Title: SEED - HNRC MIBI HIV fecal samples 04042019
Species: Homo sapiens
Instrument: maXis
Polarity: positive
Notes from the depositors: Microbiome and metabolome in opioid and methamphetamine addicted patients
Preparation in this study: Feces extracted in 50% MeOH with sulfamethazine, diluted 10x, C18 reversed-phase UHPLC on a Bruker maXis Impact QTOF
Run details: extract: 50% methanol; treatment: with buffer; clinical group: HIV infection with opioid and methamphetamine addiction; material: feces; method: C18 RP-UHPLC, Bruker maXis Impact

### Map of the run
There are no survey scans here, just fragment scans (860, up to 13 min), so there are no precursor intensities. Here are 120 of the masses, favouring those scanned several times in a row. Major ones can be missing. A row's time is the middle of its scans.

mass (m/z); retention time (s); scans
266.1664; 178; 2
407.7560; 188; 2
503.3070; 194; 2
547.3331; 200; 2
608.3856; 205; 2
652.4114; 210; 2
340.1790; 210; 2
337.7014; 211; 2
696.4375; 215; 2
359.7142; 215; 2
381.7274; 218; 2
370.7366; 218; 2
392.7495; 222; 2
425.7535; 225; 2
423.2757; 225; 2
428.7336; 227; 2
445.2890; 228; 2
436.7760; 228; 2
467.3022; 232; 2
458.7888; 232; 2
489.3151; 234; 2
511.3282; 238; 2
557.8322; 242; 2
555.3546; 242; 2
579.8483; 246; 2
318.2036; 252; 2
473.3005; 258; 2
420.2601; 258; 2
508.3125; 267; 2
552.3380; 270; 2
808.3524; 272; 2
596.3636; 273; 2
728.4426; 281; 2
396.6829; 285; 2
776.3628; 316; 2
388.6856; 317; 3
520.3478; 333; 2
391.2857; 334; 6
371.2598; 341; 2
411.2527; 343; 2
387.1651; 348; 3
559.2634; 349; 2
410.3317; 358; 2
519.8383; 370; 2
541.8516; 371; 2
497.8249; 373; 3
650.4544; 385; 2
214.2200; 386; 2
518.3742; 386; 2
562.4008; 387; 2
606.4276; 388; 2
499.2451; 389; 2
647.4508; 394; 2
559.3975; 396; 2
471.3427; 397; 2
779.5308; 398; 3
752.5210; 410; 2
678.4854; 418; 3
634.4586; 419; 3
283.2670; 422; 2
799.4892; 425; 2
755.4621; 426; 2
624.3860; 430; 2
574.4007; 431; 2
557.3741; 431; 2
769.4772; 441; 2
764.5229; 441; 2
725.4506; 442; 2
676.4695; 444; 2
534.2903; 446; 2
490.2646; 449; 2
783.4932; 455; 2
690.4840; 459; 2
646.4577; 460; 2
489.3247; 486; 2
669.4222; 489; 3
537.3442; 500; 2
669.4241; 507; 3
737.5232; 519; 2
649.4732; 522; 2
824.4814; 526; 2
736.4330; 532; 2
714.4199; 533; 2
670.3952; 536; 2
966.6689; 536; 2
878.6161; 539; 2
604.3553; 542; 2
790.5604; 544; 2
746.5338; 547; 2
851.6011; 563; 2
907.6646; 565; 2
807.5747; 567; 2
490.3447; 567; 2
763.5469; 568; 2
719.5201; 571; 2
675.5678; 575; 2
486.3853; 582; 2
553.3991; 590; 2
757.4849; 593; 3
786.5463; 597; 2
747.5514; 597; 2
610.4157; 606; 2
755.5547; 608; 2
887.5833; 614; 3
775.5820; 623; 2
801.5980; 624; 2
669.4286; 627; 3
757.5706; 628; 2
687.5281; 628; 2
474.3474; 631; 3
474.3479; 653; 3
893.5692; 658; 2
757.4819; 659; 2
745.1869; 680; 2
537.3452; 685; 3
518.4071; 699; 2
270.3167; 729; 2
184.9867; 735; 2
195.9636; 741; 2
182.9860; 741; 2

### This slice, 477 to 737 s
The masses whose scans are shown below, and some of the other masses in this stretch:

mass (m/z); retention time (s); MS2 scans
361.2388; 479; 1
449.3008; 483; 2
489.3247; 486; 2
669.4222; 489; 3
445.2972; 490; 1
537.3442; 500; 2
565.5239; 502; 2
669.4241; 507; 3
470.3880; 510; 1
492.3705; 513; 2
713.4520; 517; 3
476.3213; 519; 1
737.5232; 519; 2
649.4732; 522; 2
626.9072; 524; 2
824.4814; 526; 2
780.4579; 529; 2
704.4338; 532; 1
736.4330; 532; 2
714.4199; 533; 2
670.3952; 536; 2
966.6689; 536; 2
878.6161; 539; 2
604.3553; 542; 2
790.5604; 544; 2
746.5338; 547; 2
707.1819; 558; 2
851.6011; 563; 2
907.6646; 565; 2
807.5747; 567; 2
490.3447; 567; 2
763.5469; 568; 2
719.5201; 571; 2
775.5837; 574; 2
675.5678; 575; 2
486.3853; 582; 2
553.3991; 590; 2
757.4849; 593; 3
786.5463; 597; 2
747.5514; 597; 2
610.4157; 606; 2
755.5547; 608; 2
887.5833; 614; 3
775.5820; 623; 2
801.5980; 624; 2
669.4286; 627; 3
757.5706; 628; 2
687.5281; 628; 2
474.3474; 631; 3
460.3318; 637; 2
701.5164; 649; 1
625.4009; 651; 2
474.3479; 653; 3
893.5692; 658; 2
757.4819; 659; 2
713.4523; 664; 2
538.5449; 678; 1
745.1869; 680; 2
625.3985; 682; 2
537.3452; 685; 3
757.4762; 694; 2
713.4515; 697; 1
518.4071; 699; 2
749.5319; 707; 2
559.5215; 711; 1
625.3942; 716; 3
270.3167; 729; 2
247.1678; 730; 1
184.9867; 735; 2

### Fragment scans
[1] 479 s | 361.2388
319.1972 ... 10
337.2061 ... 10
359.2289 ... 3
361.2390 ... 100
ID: Ion formula probably C20H34NaO4+. A better scan would help confirm this.

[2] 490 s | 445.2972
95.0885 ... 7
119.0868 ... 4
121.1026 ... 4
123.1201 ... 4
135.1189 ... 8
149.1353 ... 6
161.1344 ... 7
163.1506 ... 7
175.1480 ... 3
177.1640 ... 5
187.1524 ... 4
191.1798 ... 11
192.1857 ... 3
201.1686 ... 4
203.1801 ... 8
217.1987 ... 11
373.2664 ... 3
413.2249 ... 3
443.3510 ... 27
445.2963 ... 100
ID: Low-mass fragments fit 163.1506 C12H19+, 161.1344 C12H17+, 135.1189 C10H15+, 121.1026 C9H13+, 119.0868 C9H11+.

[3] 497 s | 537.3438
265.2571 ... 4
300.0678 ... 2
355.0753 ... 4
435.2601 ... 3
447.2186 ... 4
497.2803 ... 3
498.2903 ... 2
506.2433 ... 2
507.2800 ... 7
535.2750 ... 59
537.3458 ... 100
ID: Ion formula probably C28H50NaO8+. This ion alone may not settle the call.

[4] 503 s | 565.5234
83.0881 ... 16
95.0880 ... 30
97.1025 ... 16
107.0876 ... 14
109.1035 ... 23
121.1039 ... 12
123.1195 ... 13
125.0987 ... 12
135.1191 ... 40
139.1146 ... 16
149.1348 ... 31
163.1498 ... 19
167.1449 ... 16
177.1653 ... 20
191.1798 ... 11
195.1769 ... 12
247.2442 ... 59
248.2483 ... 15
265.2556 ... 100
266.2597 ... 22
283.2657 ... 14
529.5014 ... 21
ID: The ion is C36H69O4+. Confidence 1.00. Class: Fatty Acyls.
Annotated peaks:
97.1025 C7H13+
107.0876 C8H11+
109.1035 C8H13+
135.1191 C10H15+
149.1348 C11H17+
163.1498 C12H19+
167.1449 C11H19O+
177.1653 C13H21+
191.1798 C14H23+
195.1769 C13H23O+
247.2442 C18H31+
265.2556 C18H33O+
283.2657 C18H35O2+
529.5014 C36H65O2+ (loss of 2 H2O)

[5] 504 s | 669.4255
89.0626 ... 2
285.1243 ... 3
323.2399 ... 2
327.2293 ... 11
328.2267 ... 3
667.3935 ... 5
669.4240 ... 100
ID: Ion formula probably C34H62NaO11+. This ion alone may not settle the call. Confidence 0.57.
Annotated peaks:
327.2293 C20H32NaO2+
669.4240 precursor

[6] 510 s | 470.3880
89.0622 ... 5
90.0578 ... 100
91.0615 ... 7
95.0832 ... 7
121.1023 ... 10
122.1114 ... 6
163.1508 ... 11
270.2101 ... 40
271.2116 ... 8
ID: Ion formula probably C27H52NO5+. This ion alone may not settle the call. Some main peaks are unassigned, so the spectrum may be mixed.

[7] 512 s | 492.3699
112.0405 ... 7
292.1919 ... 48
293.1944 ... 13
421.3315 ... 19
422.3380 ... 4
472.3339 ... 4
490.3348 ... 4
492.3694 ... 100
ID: Likely formula C27H51NO5 ([M+Na]+, ion C27H51NNaO5+). Confidence 0.78. Class: Carboxylic acids and derivatives.
Annotated peaks:
112.0405 C5H6NO2+
292.1919 C15H27NNaO3+
492.3694 precursor

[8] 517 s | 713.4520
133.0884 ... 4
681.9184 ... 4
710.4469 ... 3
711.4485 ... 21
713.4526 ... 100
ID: Ion formula probably C36H66NaO12+. This ion alone may not settle the call.

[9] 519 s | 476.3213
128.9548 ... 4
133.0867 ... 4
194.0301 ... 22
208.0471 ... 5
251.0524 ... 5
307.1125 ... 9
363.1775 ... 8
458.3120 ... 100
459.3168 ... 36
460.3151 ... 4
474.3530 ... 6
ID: Ion formula probably C28H46NO3S+. Confidence 0.53.
Annotated peaks:
194.0301 C9H8NO2S+
458.3120 C28H44NO2S+ (loss of H2O)

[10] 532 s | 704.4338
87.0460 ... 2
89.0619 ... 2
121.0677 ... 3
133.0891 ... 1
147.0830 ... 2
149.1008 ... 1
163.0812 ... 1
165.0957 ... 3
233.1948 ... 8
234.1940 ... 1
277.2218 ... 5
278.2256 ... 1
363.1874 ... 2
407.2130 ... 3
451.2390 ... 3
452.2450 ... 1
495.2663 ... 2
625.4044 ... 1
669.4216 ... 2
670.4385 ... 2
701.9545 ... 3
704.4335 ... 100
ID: Low-mass fragments fit 89.0619 C4H9O2+, 87.0460 C4H7O2+. Often a marker: 89.0619 (polyethylene glycol unit); isomers are possible.

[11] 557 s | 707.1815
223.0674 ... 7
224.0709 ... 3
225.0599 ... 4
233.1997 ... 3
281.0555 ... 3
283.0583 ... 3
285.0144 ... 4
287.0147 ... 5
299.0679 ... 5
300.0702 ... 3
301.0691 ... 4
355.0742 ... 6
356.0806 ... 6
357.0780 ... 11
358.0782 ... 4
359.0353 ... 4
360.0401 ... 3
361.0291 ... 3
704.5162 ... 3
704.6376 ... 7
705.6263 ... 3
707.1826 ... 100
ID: Ion formula probably C30H36NaO18+. A better scan would help confirm this. Confidence 0.87.
Annotated peaks:
225.0599 C7H13O8+
299.0679 C18H12NaO3+
707.1826 precursor

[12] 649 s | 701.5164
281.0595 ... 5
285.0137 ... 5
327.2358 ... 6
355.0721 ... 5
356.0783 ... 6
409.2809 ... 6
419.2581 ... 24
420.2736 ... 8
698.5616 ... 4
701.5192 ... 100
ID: Formula candidates: C39H74O8P+, score 0.13.

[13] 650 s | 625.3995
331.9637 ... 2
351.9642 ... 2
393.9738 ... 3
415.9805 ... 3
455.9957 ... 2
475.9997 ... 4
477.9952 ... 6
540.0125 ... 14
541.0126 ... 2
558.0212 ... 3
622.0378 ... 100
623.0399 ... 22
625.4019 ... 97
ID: Ion formula probably C32H58NaO10+. This ion alone may not settle the call. Some main peaks are unassigned, so the spectrum may be mixed.

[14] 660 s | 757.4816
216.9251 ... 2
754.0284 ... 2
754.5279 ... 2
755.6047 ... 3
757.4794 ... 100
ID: Ion formula probably C39H70N2O10P+. A better scan would help confirm this.

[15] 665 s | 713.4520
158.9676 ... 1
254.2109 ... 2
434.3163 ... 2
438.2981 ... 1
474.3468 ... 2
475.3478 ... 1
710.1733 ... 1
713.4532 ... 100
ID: Ion formula probably C36H66NaO12+. This ion alone may not settle the call.

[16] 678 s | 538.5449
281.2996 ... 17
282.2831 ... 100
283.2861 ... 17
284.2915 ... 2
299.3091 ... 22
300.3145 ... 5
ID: Ion formula probably C34H69N2O2+. What was isolated is the M+1 isotope of that ion. Confidence 0.66.

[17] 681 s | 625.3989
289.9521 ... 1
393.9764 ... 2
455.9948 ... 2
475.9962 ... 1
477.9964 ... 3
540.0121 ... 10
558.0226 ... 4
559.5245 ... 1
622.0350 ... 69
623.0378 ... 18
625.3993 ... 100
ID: Ion formula probably C32H58NaO10+. This ion alone may not settle the call.

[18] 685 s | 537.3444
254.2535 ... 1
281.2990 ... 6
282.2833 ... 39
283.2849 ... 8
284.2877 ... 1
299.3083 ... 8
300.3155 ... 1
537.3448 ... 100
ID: Ion formula probably C28H50NaO8+. This ion alone may not settle the call.

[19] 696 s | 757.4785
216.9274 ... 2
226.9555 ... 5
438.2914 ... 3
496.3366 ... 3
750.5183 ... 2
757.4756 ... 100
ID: Ion formula probably C38H70NaO13+. This ion alone may not settle the call.

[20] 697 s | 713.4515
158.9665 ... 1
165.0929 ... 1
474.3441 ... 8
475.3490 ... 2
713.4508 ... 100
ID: Ion formula probably C36H66NaO12+. This ion alone may not settle the call.

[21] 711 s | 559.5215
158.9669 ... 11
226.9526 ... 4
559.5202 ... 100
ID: Reads as inorganic or metal-containing ion. A better scan would help confirm this. Confidence 0.78.

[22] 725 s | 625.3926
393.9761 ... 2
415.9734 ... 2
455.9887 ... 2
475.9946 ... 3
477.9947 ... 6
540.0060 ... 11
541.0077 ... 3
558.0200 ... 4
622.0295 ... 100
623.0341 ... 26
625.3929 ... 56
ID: The ion is C32H58NaO10+. This ion alone may not settle the call. Some main peaks are unassigned, so the spectrum may be mixed.

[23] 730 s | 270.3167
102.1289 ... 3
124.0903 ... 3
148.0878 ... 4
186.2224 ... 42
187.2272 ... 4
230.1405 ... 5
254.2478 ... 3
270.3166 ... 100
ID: The ion is C18H40N+. Confidence 0.96. Class: Organonitrogen compounds. A better scan would help confirm this.
Annotated peaks:
102.1289 C6H16N+
186.2224 C12H28N+ (loss of C6H12)
270.3166 precursor

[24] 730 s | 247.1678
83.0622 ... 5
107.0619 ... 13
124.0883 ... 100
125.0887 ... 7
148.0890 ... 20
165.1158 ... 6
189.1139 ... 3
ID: Ion formula probably C12H19N6+. Confidence 0.74.
Annotated peaks:
83.0622 C4H7N2+
107.0619 C6H7N2+
124.0883 C6H10N3+
148.0890 C8H10N3+ (loss of C4H9N3)
165.1158 C8H13N4+ (loss of C4H6N2)

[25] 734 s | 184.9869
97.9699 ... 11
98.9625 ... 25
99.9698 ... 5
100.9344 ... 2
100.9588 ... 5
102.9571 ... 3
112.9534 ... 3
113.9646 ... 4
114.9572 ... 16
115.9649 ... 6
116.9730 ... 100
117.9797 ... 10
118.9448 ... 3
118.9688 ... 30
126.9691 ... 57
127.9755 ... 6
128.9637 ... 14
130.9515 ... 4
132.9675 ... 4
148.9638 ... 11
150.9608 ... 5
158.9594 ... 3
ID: Reads as inorganic or metal-containing ion. Confidence 0.80.

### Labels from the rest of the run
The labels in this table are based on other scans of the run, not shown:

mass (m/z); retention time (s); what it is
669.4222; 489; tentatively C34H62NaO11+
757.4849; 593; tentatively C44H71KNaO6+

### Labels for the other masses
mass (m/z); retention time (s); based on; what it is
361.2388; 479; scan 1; tentatively C20H34NaO4+
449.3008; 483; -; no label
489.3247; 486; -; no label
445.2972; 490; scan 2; no label
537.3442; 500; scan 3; tentatively C28H50NaO8+
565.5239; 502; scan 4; C36H69O4+
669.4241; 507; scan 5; tentatively C34H62NaO11+
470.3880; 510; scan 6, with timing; probably [M+H]+ of the molecule that gives 492.3705 (C27H51NO5)
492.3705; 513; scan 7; probably C27H51NO5 [M+Na]+
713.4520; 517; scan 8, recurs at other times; tentatively C36H66NaO12+ (perhaps background, or a peak's tail)
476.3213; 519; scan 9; tentatively C28H46NO3S+
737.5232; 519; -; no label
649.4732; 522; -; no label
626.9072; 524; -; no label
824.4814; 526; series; likely an ethoxylated polymer, in a series with steps of C2H4O
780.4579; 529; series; likely an ethoxylated polymer, in a series with steps of C2H4O
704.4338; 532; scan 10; no label
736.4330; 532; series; likely an ethoxylated polymer, in a series with steps of C2H4O
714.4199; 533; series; likely an ethoxylated polymer, in a series with steps of C2H4O
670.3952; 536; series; likely an ethoxylated polymer, in a series with steps of C2H4O
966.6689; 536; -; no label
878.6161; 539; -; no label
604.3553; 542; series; likely an ethoxylated polymer, in a series with steps of C2H4O
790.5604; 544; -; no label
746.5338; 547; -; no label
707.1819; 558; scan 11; tentatively C30H36NaO18+
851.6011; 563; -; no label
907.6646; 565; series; likely an ethoxylated polymer, in a series with steps of C2H4O
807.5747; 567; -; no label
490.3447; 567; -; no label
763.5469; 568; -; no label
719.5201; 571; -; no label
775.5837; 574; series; likely an ethoxylated polymer, in a series with steps of C2H4O
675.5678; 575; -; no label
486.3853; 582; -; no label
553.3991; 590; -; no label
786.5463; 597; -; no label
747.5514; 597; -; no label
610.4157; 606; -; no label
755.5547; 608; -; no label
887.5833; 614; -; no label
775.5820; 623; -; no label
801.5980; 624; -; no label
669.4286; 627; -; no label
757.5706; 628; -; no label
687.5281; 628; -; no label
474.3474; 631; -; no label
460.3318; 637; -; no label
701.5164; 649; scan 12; no label
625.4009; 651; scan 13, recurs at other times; tentatively C32H58NaO10+ (the spectrum may be mixed) (perhaps background, or a peak's tail)
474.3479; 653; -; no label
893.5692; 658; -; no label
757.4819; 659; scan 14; tentatively C39H70N2O10P+
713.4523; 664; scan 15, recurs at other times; tentatively C36H66NaO12+ (perhaps background, or a peak's tail)
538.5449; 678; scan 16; perhaps an isotope peak of C34H69N2O2+
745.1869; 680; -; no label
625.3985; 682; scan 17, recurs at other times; tentatively C32H58NaO10+ (perhaps background, or a peak's tail)
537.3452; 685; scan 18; tentatively C28H50NaO8+
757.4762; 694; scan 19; tentatively C38H70NaO13+
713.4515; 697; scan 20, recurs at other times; tentatively C36H66NaO12+ (perhaps background, or a peak's tail)
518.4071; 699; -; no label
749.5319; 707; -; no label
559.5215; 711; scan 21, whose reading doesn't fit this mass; no label
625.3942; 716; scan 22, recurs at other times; probably C32H58NaO10+ (the spectrum may be mixed) (perhaps background, or a peak's tail)
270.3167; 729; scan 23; probably C18H40N+
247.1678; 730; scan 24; tentatively C12H19N6+
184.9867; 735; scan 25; probably an inorganic or metal-containing ion

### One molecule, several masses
- At 513 s, 2 masses probably come from one molecule, C27H51NO5: 492.3705 [M+Na]+ and 470.3880 [M+H]+.